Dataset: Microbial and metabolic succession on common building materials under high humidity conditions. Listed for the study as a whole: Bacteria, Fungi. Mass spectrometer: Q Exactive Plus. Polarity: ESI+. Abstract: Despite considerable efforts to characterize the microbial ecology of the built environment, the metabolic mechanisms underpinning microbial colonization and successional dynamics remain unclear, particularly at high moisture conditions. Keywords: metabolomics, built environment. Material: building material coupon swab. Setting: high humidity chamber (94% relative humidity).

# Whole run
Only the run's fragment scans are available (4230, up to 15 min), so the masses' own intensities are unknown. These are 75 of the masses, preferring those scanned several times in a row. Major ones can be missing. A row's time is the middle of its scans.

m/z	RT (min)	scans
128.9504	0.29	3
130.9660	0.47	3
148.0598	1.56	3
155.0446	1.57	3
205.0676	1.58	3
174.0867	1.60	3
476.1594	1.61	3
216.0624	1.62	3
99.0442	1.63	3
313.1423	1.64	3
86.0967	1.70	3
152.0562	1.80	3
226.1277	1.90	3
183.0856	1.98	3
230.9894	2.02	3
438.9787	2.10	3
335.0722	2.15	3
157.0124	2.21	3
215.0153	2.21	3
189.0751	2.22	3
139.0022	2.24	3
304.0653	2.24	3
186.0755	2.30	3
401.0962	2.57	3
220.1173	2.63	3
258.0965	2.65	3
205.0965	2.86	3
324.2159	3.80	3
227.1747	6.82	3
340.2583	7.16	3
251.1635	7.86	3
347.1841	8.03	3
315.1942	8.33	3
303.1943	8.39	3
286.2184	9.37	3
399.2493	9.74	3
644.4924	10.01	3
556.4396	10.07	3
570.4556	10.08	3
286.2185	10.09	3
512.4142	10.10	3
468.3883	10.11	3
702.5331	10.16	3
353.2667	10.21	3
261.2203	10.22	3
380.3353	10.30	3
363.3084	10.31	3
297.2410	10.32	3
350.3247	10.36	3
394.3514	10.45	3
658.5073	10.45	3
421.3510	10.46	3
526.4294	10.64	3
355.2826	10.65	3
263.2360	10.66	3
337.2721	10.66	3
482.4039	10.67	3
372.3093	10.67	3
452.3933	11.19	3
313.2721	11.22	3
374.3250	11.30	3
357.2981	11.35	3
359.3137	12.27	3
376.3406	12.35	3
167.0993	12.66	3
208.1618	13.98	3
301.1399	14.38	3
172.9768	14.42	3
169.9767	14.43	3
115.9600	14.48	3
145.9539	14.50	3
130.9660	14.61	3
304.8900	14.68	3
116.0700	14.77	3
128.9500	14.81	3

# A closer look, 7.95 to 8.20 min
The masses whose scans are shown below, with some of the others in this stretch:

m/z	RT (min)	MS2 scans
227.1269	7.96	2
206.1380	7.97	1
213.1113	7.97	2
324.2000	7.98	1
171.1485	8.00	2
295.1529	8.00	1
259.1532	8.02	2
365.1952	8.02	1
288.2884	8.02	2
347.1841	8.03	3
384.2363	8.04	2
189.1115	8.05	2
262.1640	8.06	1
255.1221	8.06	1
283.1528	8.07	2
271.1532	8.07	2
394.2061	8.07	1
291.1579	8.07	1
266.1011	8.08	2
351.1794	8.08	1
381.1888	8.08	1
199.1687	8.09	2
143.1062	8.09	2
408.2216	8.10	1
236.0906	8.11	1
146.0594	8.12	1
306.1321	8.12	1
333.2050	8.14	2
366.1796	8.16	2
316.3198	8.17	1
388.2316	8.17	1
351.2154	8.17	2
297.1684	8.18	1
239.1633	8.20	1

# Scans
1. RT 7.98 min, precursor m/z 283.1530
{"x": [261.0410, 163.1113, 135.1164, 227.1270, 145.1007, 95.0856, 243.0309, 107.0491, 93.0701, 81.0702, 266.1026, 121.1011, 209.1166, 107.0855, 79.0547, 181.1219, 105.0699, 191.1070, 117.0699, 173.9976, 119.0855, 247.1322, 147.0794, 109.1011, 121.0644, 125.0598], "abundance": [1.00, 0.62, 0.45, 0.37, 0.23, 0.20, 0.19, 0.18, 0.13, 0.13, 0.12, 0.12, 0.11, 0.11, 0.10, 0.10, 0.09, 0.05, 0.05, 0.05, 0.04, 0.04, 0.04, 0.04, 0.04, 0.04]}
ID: Tentative composition C15H23O5+. Estimated probability 0.78.
Assigned peaks: 79.0547 C6H7+ | 81.0702 C6H9+ | 93.0701 C7H9+ | 95.0856 C7H11+ | 105.0699 C8H9+ | 107.0491 C7H7O+ | 107.0855 C8H11+ | 109.1011 C8H13+ | 117.0699 C9H9+ | 119.0855 C9H11+ | 121.0644 C8H9O+ | 121.1011 C9H13+ | 125.0598 C7H9O2+ | 135.1164 C10H15+ | 145.1007 C11H13+ | 147.0794 C10H11O+ | 163.1113 C11H15O+ | 181.1219 C11H17O2+ | 191.1070 C12H15O2+ (C3H8O3 lost) | 209.1166 C12H17O3+ (C3H6O2 lost) | 227.1270 C12H19O4+ (C3H4O lost) | 247.1322 C15H19O3+ (2 H2O lost)

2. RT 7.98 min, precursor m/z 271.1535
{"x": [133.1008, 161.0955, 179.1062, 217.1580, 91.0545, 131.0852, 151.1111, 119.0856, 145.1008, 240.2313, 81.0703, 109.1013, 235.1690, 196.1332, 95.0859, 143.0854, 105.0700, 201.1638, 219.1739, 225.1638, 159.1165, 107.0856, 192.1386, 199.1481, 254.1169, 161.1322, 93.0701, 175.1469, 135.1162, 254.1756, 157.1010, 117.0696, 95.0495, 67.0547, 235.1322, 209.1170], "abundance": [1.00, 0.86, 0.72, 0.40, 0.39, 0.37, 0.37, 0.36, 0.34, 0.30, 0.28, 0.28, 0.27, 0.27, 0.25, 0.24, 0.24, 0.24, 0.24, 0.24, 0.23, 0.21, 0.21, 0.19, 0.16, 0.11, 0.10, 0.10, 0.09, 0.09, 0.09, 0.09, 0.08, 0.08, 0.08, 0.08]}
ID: Composition C14H23O5+; not identified further. Estimated probability 0.99.
Assigned peaks: 67.0547 C5H7+ | 81.0703 C6H9+ | 91.0545 C7H7+ | 93.0701 C7H9+ | 95.0495 C6H7O+ | 95.0859 C7H11+ | 105.0700 C8H9+ | 107.0856 C8H11+ | 109.1013 C8H13+ | 117.0696 C9H9+ | 119.0856 C9H11+ | 131.0852 C10H11+ | 133.1008 C10H13+ | 135.1162 C10H15+ | 143.0854 C11H11+ | 145.1008 C11H13+ | 151.1111 C10H15O+ | 157.1010 C12H13+ | 159.1165 C12H15+ | 161.0955 C11H13O+ | 161.1322 C12H17+ | 179.1062 C11H15O2+ (C3H8O3 lost) | 209.1170 C12H17O3+ (C2H6O2 lost) | 235.1322 C14H19O3+ (2 H2O lost)

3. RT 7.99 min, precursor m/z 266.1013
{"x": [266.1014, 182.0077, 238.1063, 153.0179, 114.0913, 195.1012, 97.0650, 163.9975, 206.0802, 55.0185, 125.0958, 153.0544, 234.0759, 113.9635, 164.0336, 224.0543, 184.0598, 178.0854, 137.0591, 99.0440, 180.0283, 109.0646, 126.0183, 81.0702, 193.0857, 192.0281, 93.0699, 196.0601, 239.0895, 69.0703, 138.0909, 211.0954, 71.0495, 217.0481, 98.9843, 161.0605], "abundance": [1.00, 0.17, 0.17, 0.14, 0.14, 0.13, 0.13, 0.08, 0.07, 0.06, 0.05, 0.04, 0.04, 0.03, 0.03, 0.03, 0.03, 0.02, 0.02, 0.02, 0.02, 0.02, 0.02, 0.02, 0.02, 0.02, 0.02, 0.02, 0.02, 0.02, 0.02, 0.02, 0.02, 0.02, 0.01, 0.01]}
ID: Composition C13H16NO5+; not identified further. Estimated probability 0.99.
Assigned peaks: 55.0185 C3H3O+ | 69.0703 C5H9+ | 71.0495 C4H7O+ | 81.0702 C6H9+ | 93.0699 C7H9+ | 97.0650 C6H9O+ | 99.0440 C5H7O2+ | 109.0646 C7H9O+ | 114.0913 C6H12NO+ | 125.0958 C8H13O+ | 126.0183 C5H4NO3+ | 137.0591 C8H9O2+ | 138.0909 C8H12NO+ | 153.0179 C7H5O4+ | 153.0544 C8H9O3+ | 161.0605 C10H9O2+ | 164.0336 C8H6NO3+ | 178.0854 C10H12NO2+ (C3H4O3 lost) | 180.0283 C8H6NO4+ (C5H10O lost) | 182.0077 C7H4NO5+ (C6H12 lost) | 184.0598 C8H10NO4+ (C5H6O lost) | 192.0281 C9H6NO4+ (C4H10O lost) | 193.0857 C11H13O3+ (C2H3NO2 lost) | 195.1012 C11H15O3+ (C2HNO2 lost) | 196.0601 C9H10NO4+ (C4H6O lost) | 206.0802 C11H12NO3+ (C2H4O2 lost) | 211.0954 C11H15O4+ (C2HNO lost) | 224.0543 C10H10NO5+ (C3H6 lost) | 234.0759 C12H12NO4+ (CH4O lost) | 238.1063 C12H16NO4+ (CO lost) | 266.1014 precursor

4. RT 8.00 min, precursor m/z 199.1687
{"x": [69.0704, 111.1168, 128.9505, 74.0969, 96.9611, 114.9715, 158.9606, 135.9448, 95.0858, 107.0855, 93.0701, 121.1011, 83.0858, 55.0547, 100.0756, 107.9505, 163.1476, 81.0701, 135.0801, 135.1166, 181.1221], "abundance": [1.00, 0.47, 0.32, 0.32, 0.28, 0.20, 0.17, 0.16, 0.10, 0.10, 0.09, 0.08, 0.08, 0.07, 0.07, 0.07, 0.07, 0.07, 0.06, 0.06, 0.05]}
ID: C12H23O2+; most likely C12H22O2 as [M+H]+. No structure assigned. Estimated probability 0.87.
Assigned peaks: 55.0547 C4H7+ | 69.0704 C5H9+ | 81.0701 C6H9+ | 83.0858 C6H11+ | 93.0701 C7H9+ | 95.0858 C7H11+ | 107.0855 C8H11+ | 111.1168 C8H15+ (C4H8O2 lost) | 121.1011 C9H13+ | 135.1166 C10H15+ | 163.1476 C12H19+ (2 H2O lost)

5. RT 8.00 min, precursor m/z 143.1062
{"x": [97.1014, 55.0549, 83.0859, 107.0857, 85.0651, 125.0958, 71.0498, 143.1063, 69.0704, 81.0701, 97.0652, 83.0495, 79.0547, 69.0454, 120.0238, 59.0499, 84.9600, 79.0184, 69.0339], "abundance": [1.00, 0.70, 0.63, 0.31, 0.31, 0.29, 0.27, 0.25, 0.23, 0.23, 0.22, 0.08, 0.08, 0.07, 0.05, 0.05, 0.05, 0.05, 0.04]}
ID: C8H15O2+; most likely C8H14O2 as [M+H]+. No structure assigned. Estimated probability 0.81.
Assigned peaks: 55.0549 C4H7+ (C4H8O2 lost) | 59.0499 C3H7O+ (C5H8O lost) | 69.0339 C4H5O+ (C4H10O lost) | 69.0704 C5H9+ (C3H6O2 lost) | 71.0498 C4H7O+ (C4H8O lost) | 79.0547 C6H7+ | 81.0701 C6H9+ (C2H6O2 lost) | 83.0495 C5H7O+ (C3H8O lost) | 83.0859 C6H11+ (C2H4O2 lost) | 85.0651 C5H9O+ (C3H6O lost) | 97.0652 C6H9O+ (C2H6O lost) | 97.1014 C7H13+ (CH2O2 lost) | 107.0857 C8H11+ (2 H2O lost) | 125.0958 C8H13O+ (H2O lost) | 143.1063 precursor

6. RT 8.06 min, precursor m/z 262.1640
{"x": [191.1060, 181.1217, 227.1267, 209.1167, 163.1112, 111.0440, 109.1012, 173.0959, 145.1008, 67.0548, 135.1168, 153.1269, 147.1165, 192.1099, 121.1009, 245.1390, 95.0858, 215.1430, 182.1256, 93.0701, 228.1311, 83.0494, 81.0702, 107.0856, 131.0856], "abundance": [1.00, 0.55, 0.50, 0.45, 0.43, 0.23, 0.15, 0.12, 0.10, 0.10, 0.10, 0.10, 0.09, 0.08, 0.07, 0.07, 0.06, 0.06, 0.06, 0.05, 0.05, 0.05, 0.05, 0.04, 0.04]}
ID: C12H24NO5+; most likely C12H20O5 as [M+NH4]+. No structure assigned. Estimated probability 0.98.
Assigned peaks: 67.0548 C5H7+ | 81.0702 C6H9+ | 83.0494 C5H7O+ | 93.0701 C7H9+ | 95.0858 C7H11+ | 107.0856 C8H11+ | 109.1012 C8H13+ | 111.0440 C6H7O2+ | 121.1009 C9H13+ | 131.0856 C10H11+ | 135.1168 C10H15+ | 145.1008 C11H13+ | 147.1165 C11H15+ | 153.1269 C10H17O+ | 163.1112 C11H15O+ | 173.0959 C12H13O+ | 181.1217 C11H17O2+ | 191.1060 C12H15O2+ | 209.1167 C12H17O3+ (2 H2O + NH3 lost) | 227.1267 C12H19O4+ (H2O + NH3 lost) | 245.1390 C12H21O5+ (NH3 lost)

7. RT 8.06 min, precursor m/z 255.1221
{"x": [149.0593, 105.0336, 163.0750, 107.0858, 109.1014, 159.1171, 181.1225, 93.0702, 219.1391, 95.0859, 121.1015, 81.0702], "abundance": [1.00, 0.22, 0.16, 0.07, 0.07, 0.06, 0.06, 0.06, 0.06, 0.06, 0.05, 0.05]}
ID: Tentative composition C13H19O5+. Estimated probability 0.57.
Structure candidates for C13H18O5 [M+H]+, most likely first: 2-[2-(2-hydroxyethoxy)ethoxy]ethyl benzoate, O=C(OCCOCCOCCO)c1ccccc1 (0.14) | other (0.86)
Assigned peaks: 81.0702 C6H9+ | 93.0702 C7H9+ | 95.0859 C7H11+ | 105.0336 C7H5O+ | 107.0858 C8H11+ | 109.1014 C8H13+ | 121.1015 C9H13+ | 149.0593 C9H9O2+ | 159.1171 C12H15+ (CH4O5 lost) | 163.0750 C10H11O2+ (C3H8O3 lost) | 181.1225 C11H17O2+ (C2H2O3 lost)

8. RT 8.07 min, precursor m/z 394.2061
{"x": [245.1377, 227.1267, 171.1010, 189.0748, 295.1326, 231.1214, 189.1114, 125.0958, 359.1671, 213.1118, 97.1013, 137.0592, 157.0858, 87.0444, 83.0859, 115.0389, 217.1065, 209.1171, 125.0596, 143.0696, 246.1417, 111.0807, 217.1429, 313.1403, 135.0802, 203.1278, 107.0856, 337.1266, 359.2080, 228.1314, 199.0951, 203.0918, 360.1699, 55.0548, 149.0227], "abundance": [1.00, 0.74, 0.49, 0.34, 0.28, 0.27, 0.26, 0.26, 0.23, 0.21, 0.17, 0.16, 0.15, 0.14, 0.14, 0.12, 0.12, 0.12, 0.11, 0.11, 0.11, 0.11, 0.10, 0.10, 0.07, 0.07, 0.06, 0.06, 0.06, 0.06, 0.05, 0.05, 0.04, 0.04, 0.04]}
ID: Candidate ion formulas, none certain: C17H32NO9+, score 0.69. The first would be C17H28O9 as [M+NH4]+. Under C17H32NO9+: peaks explained: 245.1377 C12H21O5+, 227.1267 C12H19O4+, 217.1429 C11H21O4+, 217.1065 C10H17O5+, 213.1118 C11H17O4+, 209.1171 C12H17O3+, 203.1278 C10H19O4+, 203.0918 C9H15O5+, 189.1114 C9H17O4+, 189.0748 C8H13O5+, 171.1010 C9H15O3+, 157.0858 C8H13O3+, 149.0227 C8H5O3+, 143.0696 C7H11O3+, 137.0592 C8H9O2+, 135.0802 C9H11O+, 125.0958 C8H13O+, 125.0596 C7H9O2+, 115.0389 C5H7O3+, 111.0807 C7H11O+, 107.0856 C8H11+, 97.1013 C7H13+, 87.0444 C4H7O2+, 83.0859 C6H11+, 55.0548 C4H7+.

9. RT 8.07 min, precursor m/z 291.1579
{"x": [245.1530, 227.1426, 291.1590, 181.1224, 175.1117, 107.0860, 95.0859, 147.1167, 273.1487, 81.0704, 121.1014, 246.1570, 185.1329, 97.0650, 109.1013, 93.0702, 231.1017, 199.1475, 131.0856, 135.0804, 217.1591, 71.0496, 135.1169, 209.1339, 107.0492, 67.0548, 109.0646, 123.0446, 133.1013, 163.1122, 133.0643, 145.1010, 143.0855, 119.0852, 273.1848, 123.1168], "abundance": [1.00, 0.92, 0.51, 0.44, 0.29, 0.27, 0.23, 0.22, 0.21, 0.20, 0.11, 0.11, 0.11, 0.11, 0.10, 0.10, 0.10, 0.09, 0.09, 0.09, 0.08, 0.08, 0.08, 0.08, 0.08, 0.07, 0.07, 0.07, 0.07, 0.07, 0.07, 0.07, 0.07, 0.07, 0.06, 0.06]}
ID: Composition C17H23O4+; not identified further. Estimated probability 0.98.
Assigned peaks: 67.0548 C5H7+ | 71.0496 C4H7O+ | 81.0704 C6H9+ | 93.0702 C7H9+ | 95.0859 C7H11+ | 97.0650 C6H9O+ | 107.0492 C7H7O+ | 107.0860 C8H11+ | 109.0646 C7H9O+ | 109.1013 C8H13+ | 119.0852 C9H11+ | 121.1014 C9H13+ | 123.0446 C7H7O2+ | 123.1168 C9H15+ | 131.0856 C10H11+ | 133.0643 C9H9O+ | 133.1013 C10H13+ | 135.0804 C9H11O+ | 135.1169 C10H15+ | 143.0855 C11H11+ | 145.1010 C11H13+ | 147.1167 C11H15+ | 163.1122 C11H15O+ | 175.1117 C12H15O+ | 181.1224 C11H17O2+ | 185.1329 C14H17+ | 199.1475 C15H19+ (C2H4O4 lost) | 217.1591 C15H21O+ (C2H2O3 lost) | 227.1426 C16H19O+ (CH2O2 + H2O lost) | 231.1017 C14H15O3+ (C3H8O lost) | 245.1530 C16H21O2+ (CH2O2 lost) | 273.1487 C17H21O3+ (H2O lost) | 291.1590 precursor

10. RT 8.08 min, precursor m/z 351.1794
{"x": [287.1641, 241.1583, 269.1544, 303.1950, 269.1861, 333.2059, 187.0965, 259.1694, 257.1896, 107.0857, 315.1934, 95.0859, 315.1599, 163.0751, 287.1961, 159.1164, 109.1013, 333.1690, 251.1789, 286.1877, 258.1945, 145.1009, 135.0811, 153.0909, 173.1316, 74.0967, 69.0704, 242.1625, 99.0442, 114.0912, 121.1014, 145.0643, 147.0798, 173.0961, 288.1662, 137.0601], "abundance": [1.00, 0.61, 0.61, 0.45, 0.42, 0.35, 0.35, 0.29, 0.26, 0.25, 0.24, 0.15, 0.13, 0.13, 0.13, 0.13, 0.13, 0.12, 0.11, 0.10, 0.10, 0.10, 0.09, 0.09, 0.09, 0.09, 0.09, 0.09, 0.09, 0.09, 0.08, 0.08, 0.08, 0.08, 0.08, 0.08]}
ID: C19H27O6+; most likely C19H26O6 as [M+H]+. No structure assigned. Estimated probability 0.91.
Structure candidates for C19H26O6 [M+H]+, most likely first: gibberellin A2, CC1(O)CC23CC1CCC2C12CCC(O)C(C)(C(=O)O1)C2C3C(=O)O (0.24) | CC12C(=O)OC3(CCC1O)C1CCC4CC1(CC4CO)C(C(=O)O)C32 (0.04) | C=C1CC23CC1CCC2C1(O)CCC(O)C(C)(C(=O)O)C1C3C(=O)O (in silico) (0.03) | other (0.69)
Assigned peaks: 69.0704 C5H9+ | 95.0859 C7H11+ | 99.0442 C5H7O2+ | 107.0857 C8H11+ | 109.1013 C8H13+ | 121.1014 C9H13+ | 135.0811 C9H11O+ | 137.0601 C8H9O2+ | 145.0643 C10H9O+ | 145.1009 C11H13+ | 147.0798 C10H11O+ | 153.0909 C9H13O2+ | 159.1164 C12H15+ | 163.0751 C10H11O2+ | 173.0961 C12H13O+ | 173.1316 C13H17+ | 187.0965 C9H15O4+ | 241.1583 C17H21O+ | 259.1694 C17H23O2+ (C2H4O4 lost) | 269.1544 C18H21O2+ | 287.1641 C18H23O3+ (CH2O2 + H2O lost) | 315.1599 C19H23O4+ (2 H2O lost) | 333.1690 C19H25O5+ (H2O lost)

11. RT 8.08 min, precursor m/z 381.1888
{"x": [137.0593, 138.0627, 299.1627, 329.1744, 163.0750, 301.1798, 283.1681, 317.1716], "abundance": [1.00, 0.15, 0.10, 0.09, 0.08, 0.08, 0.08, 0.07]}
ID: C20H29O7+; most likely C20H28O7 as [M+H]+. No structure assigned. A better scan would help confirm this. Estimated probability 0.82.
Assigned peaks: 137.0593 C8H9O2+ | 163.0750 C10H11O2+ | 283.1681 C19H23O2+ | 299.1627 C19H23O3+ | 301.1798 C19H25O3+ (CH4O4 lost)

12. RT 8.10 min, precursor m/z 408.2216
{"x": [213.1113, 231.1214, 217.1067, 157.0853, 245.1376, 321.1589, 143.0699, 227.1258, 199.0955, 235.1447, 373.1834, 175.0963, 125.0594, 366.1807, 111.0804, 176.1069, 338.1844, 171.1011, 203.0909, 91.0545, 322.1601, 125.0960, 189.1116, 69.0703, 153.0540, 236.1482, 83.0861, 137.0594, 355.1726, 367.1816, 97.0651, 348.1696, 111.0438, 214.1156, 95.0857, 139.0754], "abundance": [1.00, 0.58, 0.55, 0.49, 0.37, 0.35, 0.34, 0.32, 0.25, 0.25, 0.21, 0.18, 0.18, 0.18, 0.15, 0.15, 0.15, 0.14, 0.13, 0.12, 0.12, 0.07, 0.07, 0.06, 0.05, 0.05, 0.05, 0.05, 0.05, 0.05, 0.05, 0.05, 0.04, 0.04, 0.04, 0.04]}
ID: C18H34NO9+; most likely C18H30O9 as [M+NH4]+. No structure assigned. Estimated probability 0.96. Class: Glycerolipids.
Assigned peaks: 69.0703 C5H9+ | 83.0861 C6H11+ | 91.0545 C7H7+ | 95.0857 C7H11+ | 97.0651 C6H9O+ | 111.0438 C6H7O2+ | 111.0804 C7H11O+ | 125.0594 C7H9O2+ | 125.0960 C8H13O+ | 137.0594 C8H9O2+ | 139.0754 C8H11O2+ | 143.0699 C7H11O3+ | 153.0540 C8H9O3+ | 157.0853 C8H13O3+ | 171.1011 C9H15O3+ | 175.0963 C8H15O4+ | 176.1069 C11H14NO+ | 189.1116 C9H17O4+ | 199.0955 C10H15O4+ | 203.0909 C9H15O5+ | 213.1113 C11H17O4+ | 217.1067 C10H17O5+ | 245.1376 C12H21O5+

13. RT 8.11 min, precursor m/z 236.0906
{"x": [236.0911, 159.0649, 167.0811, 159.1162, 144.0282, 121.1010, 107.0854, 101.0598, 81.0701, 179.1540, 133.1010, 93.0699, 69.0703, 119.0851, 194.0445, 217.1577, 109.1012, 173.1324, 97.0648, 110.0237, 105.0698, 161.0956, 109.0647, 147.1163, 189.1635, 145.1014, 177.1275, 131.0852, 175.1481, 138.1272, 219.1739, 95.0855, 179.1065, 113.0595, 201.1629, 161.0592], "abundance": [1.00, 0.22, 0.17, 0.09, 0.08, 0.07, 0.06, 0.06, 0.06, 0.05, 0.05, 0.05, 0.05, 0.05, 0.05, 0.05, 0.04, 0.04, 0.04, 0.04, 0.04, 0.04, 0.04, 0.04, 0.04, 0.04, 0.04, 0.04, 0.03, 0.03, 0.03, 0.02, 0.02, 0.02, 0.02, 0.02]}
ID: Tentative composition C12H14NO4+. Another ion of the same compound would help confirm this. Estimated probability 0.72.
Assigned peaks: 69.0703 C5H9+ | 81.0701 C6H9+ | 93.0699 C7H9+ | 95.0855 C7H11+ | 97.0648 C6H9O+ | 101.0598 C5H9O2+ | 105.0698 C8H9+ | 107.0854 C8H11+ | 109.0647 C7H9O+ | 110.0237 C5H4NO2+ | 113.0595 C6H9O2+ | 119.0851 C9H11+ | 121.1010 C9H13+ | 131.0852 C10H11+ | 133.1010 C10H13+ | 144.0282 C5H6NO4+ (C7H8 lost) | 145.1014 C11H13+ (CHNO4 lost) | 159.0649 C7H11O4+ (C5H3N lost) | 161.0592 C10H9O2+ (C2H5NO2 lost) | 161.0956 C11H13O+ (CHNO3 lost) | 194.0445 C9H8NO4+ (C3H6 lost) | 236.0911 precursor

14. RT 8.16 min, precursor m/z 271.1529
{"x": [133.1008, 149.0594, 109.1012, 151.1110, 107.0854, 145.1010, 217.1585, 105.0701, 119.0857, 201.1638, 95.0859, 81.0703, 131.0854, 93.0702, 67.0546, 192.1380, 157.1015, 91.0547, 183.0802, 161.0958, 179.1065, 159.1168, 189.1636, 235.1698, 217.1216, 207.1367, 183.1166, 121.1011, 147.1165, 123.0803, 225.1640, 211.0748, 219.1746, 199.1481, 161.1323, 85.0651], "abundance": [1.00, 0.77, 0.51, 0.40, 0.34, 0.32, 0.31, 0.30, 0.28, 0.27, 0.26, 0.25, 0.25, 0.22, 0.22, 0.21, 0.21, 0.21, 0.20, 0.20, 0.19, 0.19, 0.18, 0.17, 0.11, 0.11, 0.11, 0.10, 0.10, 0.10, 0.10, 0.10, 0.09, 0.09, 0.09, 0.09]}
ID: Tentative composition C14H23O5+. Estimated probability 0.79.
Structure candidates for C14H22O5 [M+H]+, most likely first: CC1CCC2C(C)C(=O)OC3OC(C)(C)OOC32C1 (0.07) | CC(=O)OCC1C2(C)CCC(O2)C1(C)COC(C)=O (0.06) | other (0.87)
Assigned peaks: 67.0546 C5H7+ | 81.0703 C6H9+ | 85.0651 C5H9O+ | 91.0547 C7H7+ | 93.0702 C7H9+ | 95.0859 C7H11+ | 105.0701 C8H9+ | 107.0854 C8H11+ | 109.1012 C8H13+ | 119.0857 C9H11+ | 121.1011 C9H13+ | 123.0803 C8H11O+ | 131.0854 C10H11+ | 133.1008 C10H13+ | 145.1010 C11H13+ | 147.1165 C11H15+ | 149.0594 C9H9O2+ | 151.1110 C10H15O+ | 157.1015 C12H13+ | 159.1168 C12H15+ | 161.0958 C11H13O+ | 161.1323 C12H17+ | 179.1065 C11H15O2+ (C3H8O3 lost) | 183.0802 C13H11O+ | 217.1216 C14H17O2+ (3 H2O lost)

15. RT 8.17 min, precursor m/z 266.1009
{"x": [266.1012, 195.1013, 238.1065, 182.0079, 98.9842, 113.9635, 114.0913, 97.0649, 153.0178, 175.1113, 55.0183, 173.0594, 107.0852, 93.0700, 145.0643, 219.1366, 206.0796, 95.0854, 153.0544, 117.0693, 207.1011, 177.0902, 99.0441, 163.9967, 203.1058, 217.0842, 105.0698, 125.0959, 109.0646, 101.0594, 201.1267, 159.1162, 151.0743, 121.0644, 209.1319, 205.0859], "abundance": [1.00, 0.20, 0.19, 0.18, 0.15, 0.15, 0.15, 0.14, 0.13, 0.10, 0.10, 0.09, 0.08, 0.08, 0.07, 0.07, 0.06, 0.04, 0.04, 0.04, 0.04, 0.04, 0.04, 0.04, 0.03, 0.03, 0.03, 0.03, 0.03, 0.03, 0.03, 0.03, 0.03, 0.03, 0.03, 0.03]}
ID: Tentative composition C13H16NO5+. A better scan would help confirm this. Estimated probability 0.81.
Assigned peaks: 55.0183 C3H3O+ | 93.0700 C7H9+ | 95.0854 C7H11+ | 97.0649 C6H9O+ | 99.0441 C5H7O2+ | 101.0594 C5H9O2+ | 105.0698 C8H9+ | 107.0852 C8H11+ | 109.0646 C7H9O+ | 114.0913 C6H12NO+ | 117.0693 C9H9+ | 121.0644 C8H9O+ | 125.0959 C8H13O+ | 145.0643 C10H9O+ | 151.0743 C9H11O2+ | 153.0178 C7H5O4+ | 153.0544 C8H9O3+ | 159.1162 C12H15+ | 173.0594 C11H9O2+ (C2H7NO3 lost) | 175.1113 C12H15O+ (CHNO4 lost) | 177.0902 C11H13O2+ (C2H3NO3 lost) | 182.0079 C7H4NO5+ (C6H12 lost) | 195.1013 C11H15O3+ (C2HNO2 lost) | 205.0859 C12H13O3+ (CH3NO2 lost) | 207.1011 C12H15O3+ (CHNO2 lost) | 238.1065 C12H16NO4+ (CO lost) | 266.1012 precursor

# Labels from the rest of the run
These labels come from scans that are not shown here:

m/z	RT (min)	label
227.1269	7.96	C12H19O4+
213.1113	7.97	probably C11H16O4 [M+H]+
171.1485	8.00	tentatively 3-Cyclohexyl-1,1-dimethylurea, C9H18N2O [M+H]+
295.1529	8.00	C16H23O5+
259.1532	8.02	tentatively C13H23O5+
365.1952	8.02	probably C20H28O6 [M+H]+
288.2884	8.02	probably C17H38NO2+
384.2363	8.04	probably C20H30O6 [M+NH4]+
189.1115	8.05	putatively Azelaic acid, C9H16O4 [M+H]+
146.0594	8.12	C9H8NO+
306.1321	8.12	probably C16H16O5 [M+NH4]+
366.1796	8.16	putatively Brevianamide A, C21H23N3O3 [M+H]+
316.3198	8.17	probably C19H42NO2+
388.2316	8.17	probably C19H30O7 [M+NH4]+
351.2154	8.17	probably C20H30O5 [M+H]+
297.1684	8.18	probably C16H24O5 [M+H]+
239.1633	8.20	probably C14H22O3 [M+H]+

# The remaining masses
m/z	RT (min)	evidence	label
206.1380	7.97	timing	probably [M+NH4]+ of the molecule that gives 189.1115 (putatively Azelaic acid)
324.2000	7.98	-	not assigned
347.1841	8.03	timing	probably [M+H-H2O]+ of the molecule that gives 365.1952 (C20H28O6)
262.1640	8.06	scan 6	probably C12H20O5 [M+NH4]+
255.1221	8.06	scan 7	tentatively C13H19O5+
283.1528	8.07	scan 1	tentatively C15H23O5+
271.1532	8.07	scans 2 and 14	C14H23O5+
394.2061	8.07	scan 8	not assigned
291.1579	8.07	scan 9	C17H23O4+
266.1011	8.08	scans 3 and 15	C13H16NO5+
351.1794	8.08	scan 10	probably C19H26O6 [M+H]+
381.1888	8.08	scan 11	probably C20H28O7 [M+H]+
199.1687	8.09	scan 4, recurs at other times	probably C12H22O2 [M+H]+ (perhaps background, or a peak's tail)
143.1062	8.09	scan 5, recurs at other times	probably C8H14O2 [M+H]+ (perhaps background, or a peak's tail)
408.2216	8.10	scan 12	probably C18H30O9 [M+NH4]+
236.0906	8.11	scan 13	tentatively C12H14NO4+
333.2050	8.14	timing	probably [M+H-H2O]+ of the molecule that gives 351.2154 (C20H30O5)

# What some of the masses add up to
- At 8.02 min, 2 masses probably come from one molecule, C20H28O6: 365.1952 [M+H]+ and 347.1841 [M+H-H2O]+.
- At 8.05 min, 2 masses probably come from one molecule, putatively Azelaic acid (C9H16O4): 189.1115 [M+H]+ and 206.1380 [M+NH4]+.
- At 8.17 min, 2 masses probably come from one molecule, C20H30O5: 351.2154 [M+H]+ and 333.2050 [M+H-H2O]+.